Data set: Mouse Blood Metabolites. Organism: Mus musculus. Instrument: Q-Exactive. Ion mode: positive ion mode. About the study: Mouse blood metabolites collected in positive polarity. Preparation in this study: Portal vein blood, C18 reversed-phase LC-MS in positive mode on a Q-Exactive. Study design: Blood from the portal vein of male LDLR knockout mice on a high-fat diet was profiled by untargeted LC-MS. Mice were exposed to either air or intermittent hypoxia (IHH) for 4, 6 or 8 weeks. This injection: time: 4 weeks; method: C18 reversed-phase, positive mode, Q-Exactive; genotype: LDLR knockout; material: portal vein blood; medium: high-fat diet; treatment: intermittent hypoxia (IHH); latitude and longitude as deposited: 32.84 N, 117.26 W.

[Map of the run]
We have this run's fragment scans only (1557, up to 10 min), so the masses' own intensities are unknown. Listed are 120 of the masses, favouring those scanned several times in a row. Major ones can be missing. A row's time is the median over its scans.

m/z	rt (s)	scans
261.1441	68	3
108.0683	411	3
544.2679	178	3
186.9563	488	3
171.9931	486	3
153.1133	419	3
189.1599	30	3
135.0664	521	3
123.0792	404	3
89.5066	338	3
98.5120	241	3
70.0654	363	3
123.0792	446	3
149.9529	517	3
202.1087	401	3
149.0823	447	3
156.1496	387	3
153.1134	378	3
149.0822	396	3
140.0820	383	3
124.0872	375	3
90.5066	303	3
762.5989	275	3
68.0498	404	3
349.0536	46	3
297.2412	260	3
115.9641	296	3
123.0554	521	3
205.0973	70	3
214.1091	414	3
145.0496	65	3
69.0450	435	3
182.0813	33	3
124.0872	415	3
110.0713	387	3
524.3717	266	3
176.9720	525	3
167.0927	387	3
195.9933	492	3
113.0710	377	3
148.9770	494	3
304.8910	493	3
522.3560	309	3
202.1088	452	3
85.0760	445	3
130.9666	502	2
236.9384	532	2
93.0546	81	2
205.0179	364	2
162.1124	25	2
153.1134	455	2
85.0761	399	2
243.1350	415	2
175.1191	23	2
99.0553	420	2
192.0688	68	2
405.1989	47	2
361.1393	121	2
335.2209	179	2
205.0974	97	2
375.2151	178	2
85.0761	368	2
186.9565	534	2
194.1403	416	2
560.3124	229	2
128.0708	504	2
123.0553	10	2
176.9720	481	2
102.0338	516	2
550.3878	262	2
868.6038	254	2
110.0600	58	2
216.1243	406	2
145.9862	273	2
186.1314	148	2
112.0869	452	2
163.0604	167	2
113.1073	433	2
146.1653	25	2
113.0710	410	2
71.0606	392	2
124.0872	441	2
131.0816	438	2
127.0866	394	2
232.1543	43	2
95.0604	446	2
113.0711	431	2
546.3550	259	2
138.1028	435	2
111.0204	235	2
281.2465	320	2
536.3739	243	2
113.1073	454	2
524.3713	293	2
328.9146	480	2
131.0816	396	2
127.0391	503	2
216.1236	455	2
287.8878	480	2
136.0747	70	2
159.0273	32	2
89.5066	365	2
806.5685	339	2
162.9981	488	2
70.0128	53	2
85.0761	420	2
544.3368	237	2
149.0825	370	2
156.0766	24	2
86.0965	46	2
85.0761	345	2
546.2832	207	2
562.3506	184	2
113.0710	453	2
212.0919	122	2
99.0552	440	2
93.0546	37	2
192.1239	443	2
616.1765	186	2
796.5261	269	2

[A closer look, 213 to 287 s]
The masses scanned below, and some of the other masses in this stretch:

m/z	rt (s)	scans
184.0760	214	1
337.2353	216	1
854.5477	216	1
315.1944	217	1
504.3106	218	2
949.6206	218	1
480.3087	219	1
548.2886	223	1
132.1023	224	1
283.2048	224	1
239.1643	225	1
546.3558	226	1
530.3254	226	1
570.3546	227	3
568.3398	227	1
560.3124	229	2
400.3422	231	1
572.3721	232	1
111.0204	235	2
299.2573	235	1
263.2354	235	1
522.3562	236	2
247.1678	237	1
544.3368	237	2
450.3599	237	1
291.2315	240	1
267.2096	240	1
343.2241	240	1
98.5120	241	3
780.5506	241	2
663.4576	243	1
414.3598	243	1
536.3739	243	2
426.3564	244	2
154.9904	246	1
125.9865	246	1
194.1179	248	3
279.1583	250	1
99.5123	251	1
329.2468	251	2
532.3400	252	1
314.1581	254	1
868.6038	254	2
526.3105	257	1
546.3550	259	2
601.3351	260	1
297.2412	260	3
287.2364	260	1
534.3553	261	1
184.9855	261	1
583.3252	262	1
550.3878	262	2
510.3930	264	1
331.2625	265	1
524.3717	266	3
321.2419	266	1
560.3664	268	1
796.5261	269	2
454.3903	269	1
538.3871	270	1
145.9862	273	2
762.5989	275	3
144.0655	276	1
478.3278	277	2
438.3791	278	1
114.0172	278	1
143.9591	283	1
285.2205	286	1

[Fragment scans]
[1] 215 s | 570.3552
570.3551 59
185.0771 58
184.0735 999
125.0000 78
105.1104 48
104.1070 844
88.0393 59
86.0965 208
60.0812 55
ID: C30H53NO7P+; most likely C30H52NO7P as [M+H]+. No structure assigned. (p = 0.98).
Peaks:
- 60.0812 C3H10N+
- 86.0965 C5H12N+
- 88.0393 C3H6NO2+
- 104.1070 C5H14NO+
- 125.0000 C2H6O4P+
- 184.0735 C5H15NO4P+
- 570.3551 C30H53NO7P+ precursor

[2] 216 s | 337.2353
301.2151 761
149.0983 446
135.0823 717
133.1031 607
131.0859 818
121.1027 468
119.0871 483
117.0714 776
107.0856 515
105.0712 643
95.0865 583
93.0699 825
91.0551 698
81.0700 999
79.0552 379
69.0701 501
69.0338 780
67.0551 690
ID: Ion formula probably C20H33O4+. (p = 0.85).
Peaks:
- 67.0551 C5H7+
- 69.0338 C4H5O+
- 69.0701 C5H9+
- 79.0552 C6H7+
- 81.0700 C6H9+
- 91.0551 C7H7+
- 93.0699 C7H9+
- 95.0865 C7H11+
- 107.0856 C8H11+
- 131.0859 C10H11+
- 301.2151 C20H29O2+ (2 H2O lost)

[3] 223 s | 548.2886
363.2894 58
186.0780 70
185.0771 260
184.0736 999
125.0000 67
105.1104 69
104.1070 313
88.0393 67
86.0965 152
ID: Low-mass fragments fit 104.1070 C5H14NO+, 88.0393 C3H6NO2+, 86.0965 C5H12N+. No formula scored well. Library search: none.

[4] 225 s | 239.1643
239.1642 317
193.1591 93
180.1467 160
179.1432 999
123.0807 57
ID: The ion is C14H23O3+. (p = 1.00).
Peaks:
- 123.0807 C8H11O+
- 179.1432 C12H19O+ (C2H4O2 lost)
- 193.1591 C13H21O+ (CH2O2 lost)
- 239.1642 C14H23O3+ precursor

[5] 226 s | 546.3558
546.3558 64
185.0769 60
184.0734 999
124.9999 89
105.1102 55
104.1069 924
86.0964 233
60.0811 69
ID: [M+H]+ of LPC 20:3, C28H52NO7P (rule-based lipid annotation). The chain is known only by its carbons and double bonds.
Peaks:
- 60.0811 C3H10N+
- 86.0964 C5H12N+
- 104.1069 C5H14NO+
- 124.9999 C2H6O4P+
- 184.0734 C5H15NO4P+
- 546.3558 C28H53NO7P+ precursor

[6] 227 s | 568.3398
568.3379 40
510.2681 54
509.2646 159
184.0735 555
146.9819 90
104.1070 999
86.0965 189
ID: Appears at about the same time as scan 5, and together they fit one molecule, C28H52NO7P, as [M+H]+ there and [M+Na]+ here. From this scan alone: Tentatively the lipid LPC 22:6 (C30H50NO7P, [M+H]+). (p = 0.54).
Peaks:
- 86.0965 C5H12N+
- 104.1070 C5H14NO+
- 184.0735 C5H15NO4P+
- 509.2646 C27H42O7P+ (C3H9N lost)
- 568.3379 C30H51NO7P+ precursor

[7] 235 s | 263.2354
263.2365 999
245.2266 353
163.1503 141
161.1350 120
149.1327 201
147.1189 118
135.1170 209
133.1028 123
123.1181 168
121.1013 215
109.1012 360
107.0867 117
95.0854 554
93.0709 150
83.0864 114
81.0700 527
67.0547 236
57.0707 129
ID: The ion is C18H31O+. (p = 1.00).
Peaks:
- 57.0707 C4H9+
- 67.0547 C5H7+
- 81.0700 C6H9+
- 83.0864 C6H11+
- 93.0709 C7H9+
- 95.0854 C7H11+
- 107.0867 C8H11+
- 109.1012 C8H13+
- 121.1013 C9H13+
- 123.1181 C9H15+
- 135.1170 C10H15+
- 149.1327 C11H17+
- 245.2266 C18H29+ (H2O lost)
- 263.2365 C18H31O+ precursor

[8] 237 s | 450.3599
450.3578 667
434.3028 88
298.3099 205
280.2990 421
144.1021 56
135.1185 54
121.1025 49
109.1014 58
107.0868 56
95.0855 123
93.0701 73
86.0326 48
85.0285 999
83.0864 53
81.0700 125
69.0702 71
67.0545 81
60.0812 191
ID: The ion is C27H48NO4+. (p = 1.00).
Peaks:
- 60.0812 C3H10N+
- 67.0545 C5H7+
- 69.0702 C5H9+
- 81.0700 C6H9+
- 83.0864 C6H11+
- 85.0285 C4H5O2+
- 93.0701 C7H9+
- 95.0855 C7H11+
- 107.0868 C8H11+
- 109.1014 C8H13+
- 144.1021 C7H14NO2+
- 280.2990 C19H38N+
- 298.3099 C19H40NO+
- 450.3578 C27H48NO4+ precursor

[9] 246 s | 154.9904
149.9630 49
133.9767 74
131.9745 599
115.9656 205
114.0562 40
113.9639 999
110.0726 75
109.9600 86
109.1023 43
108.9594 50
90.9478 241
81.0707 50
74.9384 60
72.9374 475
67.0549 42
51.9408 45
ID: Reads as inorganic or metal-containing ion. (p = 0.80)

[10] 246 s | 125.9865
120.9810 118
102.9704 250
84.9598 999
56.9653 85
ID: Reads as calcium adduct ion (CaC3H4NO2+). (p = 0.65)

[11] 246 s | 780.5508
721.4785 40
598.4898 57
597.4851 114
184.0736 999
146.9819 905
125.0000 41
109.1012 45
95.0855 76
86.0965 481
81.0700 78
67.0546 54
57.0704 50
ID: Tentatively the lipid PC 36:5 (C44H78NO8P, [M+H]+). (p = 0.68).
Peaks:
- 57.0704 C4H9+
- 67.0546 C5H7+
- 81.0700 C6H9+
- 86.0965 C5H12N+
- 95.0855 C7H11+
- 109.1012 C8H13+
- 125.0000 C2H6O4P+
- 184.0736 C5H15NO4P+
- 721.4785 C41H70O8P+ (C3H9N lost)

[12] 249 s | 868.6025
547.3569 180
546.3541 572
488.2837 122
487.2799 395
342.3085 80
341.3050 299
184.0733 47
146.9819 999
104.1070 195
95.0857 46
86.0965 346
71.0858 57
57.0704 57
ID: Low-mass fragments fit 104.1070 C5H14NO+, 86.0965 C5H12N+, 71.0858 C5H11+, 57.0704 C4H9+. No formula scored well. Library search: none.

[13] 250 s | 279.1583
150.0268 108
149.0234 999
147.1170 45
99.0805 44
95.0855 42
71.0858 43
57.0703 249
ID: Tentatively Dibutyl phthalate, CCCCOC(=O)c1ccccc1C(=O)OCCCC or a related isomer (C16H22O4, [M+H]+). (p = 0.66).
Peaks:
- 57.0703 C4H9+
- 71.0858 C5H11+
- 95.0855 C7H11+
- 99.0805 C6H11O+
- 147.1170 C11H15+
- 149.0234 C8H5O3+

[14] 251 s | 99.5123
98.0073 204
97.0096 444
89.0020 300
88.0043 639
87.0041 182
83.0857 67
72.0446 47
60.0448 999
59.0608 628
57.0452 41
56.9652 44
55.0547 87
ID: No formula scored well. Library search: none.

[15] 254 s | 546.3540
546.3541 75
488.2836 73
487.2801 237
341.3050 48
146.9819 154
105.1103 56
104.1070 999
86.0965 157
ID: C26H54NNaO7P+; most likely C26H54NO7P as [M+Na]+. No structure assigned. (p = 0.99).
Peaks:
- 86.0965 C5H12N+
- 104.1070 C5H14NO+
- 146.9819 C2H5NaO4P+
- 341.3050 C21H41O3+
- 487.2801 C23H45NaO7P+ (C3H9N lost)
- 546.3541 C26H54NNaO7P+ precursor

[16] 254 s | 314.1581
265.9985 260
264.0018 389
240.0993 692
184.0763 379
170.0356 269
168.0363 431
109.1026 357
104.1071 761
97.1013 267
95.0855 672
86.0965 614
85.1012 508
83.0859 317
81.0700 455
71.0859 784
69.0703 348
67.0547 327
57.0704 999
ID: Low-mass fragments fit 104.1071 C5H14NO+, 97.1013 C7H13+, 95.0855 C7H11+, 86.0965 C5H12N+, 85.1012 C6H13+, 83.0859 C6H11+, 81.0700 C6H9+, 71.0859 C5H11+, 69.0703 C5H9+, 67.0547 C5H7+, 57.0704 C4H9+. Formula candidates: C15H24NO6+, score 0.22. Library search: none.

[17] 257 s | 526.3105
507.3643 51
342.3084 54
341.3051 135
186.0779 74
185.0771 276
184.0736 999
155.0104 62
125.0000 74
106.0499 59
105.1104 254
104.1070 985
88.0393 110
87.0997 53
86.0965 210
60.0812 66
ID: Tentatively the lipid PC 16:0;O (C24H48NO9P, [M+H]+). (p = 0.82).
Peaks:
- 60.0812 C3H10N+
- 86.0965 C5H12N+
- 88.0393 C3H6NO2+
- 104.1070 C5H14NO+
- 106.0499 C3H8NO3+
- 125.0000 C2H6O4P+
- 155.0104 C3H8O5P+
- 184.0736 C5H15NO4P+
- 341.3051 C21H41O3+

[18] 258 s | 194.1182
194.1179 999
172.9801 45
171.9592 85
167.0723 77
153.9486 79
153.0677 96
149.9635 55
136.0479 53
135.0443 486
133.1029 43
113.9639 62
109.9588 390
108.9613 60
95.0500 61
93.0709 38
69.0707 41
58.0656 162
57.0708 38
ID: The ion is C11H16NO2+.

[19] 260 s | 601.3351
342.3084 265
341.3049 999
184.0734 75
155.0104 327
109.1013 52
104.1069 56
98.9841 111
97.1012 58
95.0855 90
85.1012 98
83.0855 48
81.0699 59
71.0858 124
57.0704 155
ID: Probably LPI 18:0, C27H53O12P, as [M+H]+. (p = 0.72).
Peaks:
- 57.0704 C4H9+
- 71.0858 C5H11+
- 81.0699 C6H9+
- 83.0855 C6H11+
- 85.1012 C6H13+
- 95.0855 C7H11+
- 97.1012 C7H13+
- 98.9841 H4O4P+
- 109.1013 C8H13+
- 155.0104 C3H8O5P+
- 341.3049 C21H41O3+

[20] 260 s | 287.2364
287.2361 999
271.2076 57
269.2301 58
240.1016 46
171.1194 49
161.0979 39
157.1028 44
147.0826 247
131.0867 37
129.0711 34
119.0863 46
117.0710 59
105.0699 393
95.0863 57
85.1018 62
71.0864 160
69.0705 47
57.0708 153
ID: The ion is C20H31O+. (p = 1.00).
Chance of each structure for C20H32O2 [M+H-H2O]+:
- 4-(4-decylphenyl)butanoic acid, CCCCCCCCCCc1ccc(CCCC(=O)O)cc1: 0.11
- something else: 0.89
Peaks:
- 57.0708 C4H9+
- 69.0705 C5H9+
- 71.0864 C5H11+
- 85.1018 C6H13+
- 95.0863 C7H11+
- 105.0699 C8H9+
- 117.0710 C9H9+
- 119.0863 C9H11+
- 129.0711 C10H9+
- 131.0867 C10H11+
- 271.2076 C19H27O+ (CH4 lost)
- 287.2361 C20H31O+ precursor

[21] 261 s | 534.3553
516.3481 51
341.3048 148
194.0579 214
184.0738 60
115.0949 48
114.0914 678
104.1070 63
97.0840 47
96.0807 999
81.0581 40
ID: Tentatively the lipid LPC 19:2 (C27H52NO7P, [M+H]+). This spectrum alone may not be enough to confirm it. (p = 0.51).
Peaks:
- 96.0807 C6H10N+
- 104.1070 C5H14NO+
- 114.0914 C6H12NO+
- 184.0738 C5H15NO4P+
- 194.0579 C6H13NO4P+
- 341.3048 C21H41O3+
- 516.3481 C27H51NO6P+ (H2O lost)

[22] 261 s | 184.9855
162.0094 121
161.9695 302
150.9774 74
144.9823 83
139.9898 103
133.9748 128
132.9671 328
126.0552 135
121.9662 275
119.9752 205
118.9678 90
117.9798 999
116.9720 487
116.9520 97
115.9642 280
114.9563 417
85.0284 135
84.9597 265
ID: Reads as inorganic or metal-containing ion. (p = 0.80)

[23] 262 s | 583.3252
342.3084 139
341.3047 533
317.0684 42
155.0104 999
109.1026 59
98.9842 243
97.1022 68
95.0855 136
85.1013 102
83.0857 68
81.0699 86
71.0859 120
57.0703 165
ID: Elutes with scan 19, and together they fit one molecule, C27H53O12P, as [M+H]+ there and [M+H-H2O]+ here. Probably LPI 18:0, C27H53O12P, as [M+H-H2O]+. (p = 0.81).
Peaks:
- 57.0703 C4H9+
- 71.0859 C5H11+
- 81.0699 C6H9+
- 83.0857 C6H11+
- 85.1013 C6H13+
- 95.0855 C7H11+
- 97.1022 C7H13+
- 98.9842 H4O4P+
- 155.0104 C3H8O5P+
- 341.3047 C21H41O3+

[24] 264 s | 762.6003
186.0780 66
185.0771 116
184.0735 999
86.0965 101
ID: Level 3: PC 34:0 | C42H84NO8P | [M+H]+.
Peaks:
- 86.0965 C5H12N+
- 184.0735 C5H15NO4P+

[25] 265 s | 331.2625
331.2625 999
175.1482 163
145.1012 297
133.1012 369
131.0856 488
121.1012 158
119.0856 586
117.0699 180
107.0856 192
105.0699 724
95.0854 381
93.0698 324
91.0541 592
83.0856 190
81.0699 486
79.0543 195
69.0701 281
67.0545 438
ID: C22H35O2+; most likely C22H34O2 as [M+H]+. No structure assigned. (p = 0.80).
Peaks:
- 67.0545 C5H7+
- 69.0701 C5H9+
- 79.0543 C6H7+
- 81.0699 C6H9+
- 83.0856 C6H11+
- 91.0541 C7H7+
- 93.0698 C7H9+
- 95.0854 C7H11+
- 105.0699 C8H9+
- 107.0856 C8H11+
- 117.0699 C9H9+
- 119.0856 C9H11+
- 121.1012 C9H13+
- 131.0856 C10H11+
- 133.1012 C10H13+
- 145.1012 C11H13+
- 175.1482 C13H19+
- 331.2625 C22H35O2+ precursor

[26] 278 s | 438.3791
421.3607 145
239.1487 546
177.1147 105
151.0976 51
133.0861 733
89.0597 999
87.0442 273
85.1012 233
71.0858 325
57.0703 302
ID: C23H52NO6+; most likely C23H48O6 as [M+NH4]+. No structure assigned. (p = 0.96).
Peaks:
- 57.0703 C4H9+
- 71.0858 C5H11+
- 85.1012 C6H13+
- 87.0442 C4H7O2+
- 151.0976 C6H15O4+
- 239.1487 C10H23O6+

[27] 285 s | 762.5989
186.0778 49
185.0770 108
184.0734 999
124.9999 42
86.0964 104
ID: Level 3: PC 34:0 | C42H84NO8P | [M+H]+. Only the total of carbons and double bonds is known.
Peaks:
- 86.0964 C5H12N+
- 124.9999 C2H6O4P+
- 184.0734 C5H15NO4P+

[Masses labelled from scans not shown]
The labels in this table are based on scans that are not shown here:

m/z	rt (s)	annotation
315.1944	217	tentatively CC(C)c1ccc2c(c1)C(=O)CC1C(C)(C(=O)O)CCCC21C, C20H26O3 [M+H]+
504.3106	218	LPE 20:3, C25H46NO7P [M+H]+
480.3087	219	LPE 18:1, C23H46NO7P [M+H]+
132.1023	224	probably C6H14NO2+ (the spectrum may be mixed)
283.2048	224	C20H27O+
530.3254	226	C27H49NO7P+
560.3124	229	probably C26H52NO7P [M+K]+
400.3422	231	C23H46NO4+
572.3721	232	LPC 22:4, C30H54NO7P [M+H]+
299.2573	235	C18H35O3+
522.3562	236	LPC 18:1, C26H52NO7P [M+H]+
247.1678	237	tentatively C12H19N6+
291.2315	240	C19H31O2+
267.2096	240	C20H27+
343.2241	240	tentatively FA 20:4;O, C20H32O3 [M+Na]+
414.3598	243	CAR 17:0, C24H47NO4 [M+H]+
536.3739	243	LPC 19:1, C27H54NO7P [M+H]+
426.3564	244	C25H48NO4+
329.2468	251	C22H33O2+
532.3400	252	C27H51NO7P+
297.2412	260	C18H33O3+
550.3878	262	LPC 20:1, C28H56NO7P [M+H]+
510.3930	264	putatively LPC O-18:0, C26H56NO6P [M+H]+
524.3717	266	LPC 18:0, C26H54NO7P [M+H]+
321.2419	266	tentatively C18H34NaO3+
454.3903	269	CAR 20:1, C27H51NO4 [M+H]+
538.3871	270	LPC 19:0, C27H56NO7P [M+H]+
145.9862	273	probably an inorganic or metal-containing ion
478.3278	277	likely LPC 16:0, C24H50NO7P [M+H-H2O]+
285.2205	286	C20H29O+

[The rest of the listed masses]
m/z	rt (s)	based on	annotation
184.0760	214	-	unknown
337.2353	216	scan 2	tentatively C20H33O4+
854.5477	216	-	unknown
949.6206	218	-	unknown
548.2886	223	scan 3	unknown
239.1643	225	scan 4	C14H23O3+
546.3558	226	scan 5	LPC 20:3, C28H52NO7P [M+H]+
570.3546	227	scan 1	probably C30H52NO7P [M+H]+
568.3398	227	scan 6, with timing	tentatively LPC 22:6, C30H50NO7P [M+H]+, though it may just be [M+Na]+ of the molecule that gives 546.3558 (LPC 20:3)
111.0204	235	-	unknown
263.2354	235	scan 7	C18H31O+
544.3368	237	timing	probably [M+Na]+ of the molecule that gives 522.3562 (LPC 18:1)
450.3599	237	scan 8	C27H48NO4+
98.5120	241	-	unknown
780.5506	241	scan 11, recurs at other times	tentatively PC 36:5, C44H78NO8P [M+H]+ (perhaps background, or a peak's tail)
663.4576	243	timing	probably [2M+Na]+ of the molecule that gives 343.2241 (tentatively FA 20:4;O)
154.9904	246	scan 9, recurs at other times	probably an inorganic or metal-containing ion (perhaps background, or a peak's tail)
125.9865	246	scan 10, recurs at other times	probably a calcium adduct ion (perhaps background, or a peak's tail)
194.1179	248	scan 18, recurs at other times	probably C11H16NO2+ (perhaps background, or a peak's tail)
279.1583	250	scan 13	tentatively Dibutyl phthalate or an isomer, C16H22O4 [M+H]+, usually a lab contaminant
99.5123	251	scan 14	unknown
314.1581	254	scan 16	unknown
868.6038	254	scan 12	unknown
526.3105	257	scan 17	tentatively PC 16:0;O, C24H48NO9P [M+H]+
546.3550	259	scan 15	probably C26H54NO7P [M+Na]+
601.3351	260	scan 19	likely LPI 18:0, C27H53O12P [M+H]+
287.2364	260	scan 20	C20H31O+
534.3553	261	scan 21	tentatively LPC 19:2, C27H52NO7P [M+H]+
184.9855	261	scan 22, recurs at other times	probably an inorganic or metal-containing ion (perhaps background, or a peak's tail)
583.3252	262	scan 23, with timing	probably [M+H-H2O]+ of the molecule that gives 601.3351 (likely LPI 18:0)
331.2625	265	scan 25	probably C22H34O2 [M+H]+
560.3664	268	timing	probably [M+Na]+ of the molecule that gives 538.3871 (LPC 19:0)
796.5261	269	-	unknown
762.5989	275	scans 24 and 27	PC 34:0, C42H84NO8P [M+H]+
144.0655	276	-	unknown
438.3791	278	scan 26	probably C23H48O6 [M+NH4]+
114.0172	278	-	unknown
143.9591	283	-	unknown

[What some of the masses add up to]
- At 236 s, 2 masses probably come from one molecule, LPC 18:1 (C26H52NO7P): 522.3562 [M+H]+ and 544.3368 [M+Na]+.
- At 240 s, 2 masses probably come from one molecule, tentatively FA 20:4;O (C20H32O3): 343.2241 [M+Na]+ and 663.4576 [2M+Na]+.
- At 260 s, 2 masses probably come from one molecule, likely LPI 18:0 (C27H53O12P): 601.3351 [M+H]+ and 583.3252 [M+H-H2O]+.
- At 270 s, 2 masses probably come from one molecule, LPC 19:0 (C27H56NO7P): 538.3871 [M+H]+ and 560.3664 [M+Na]+.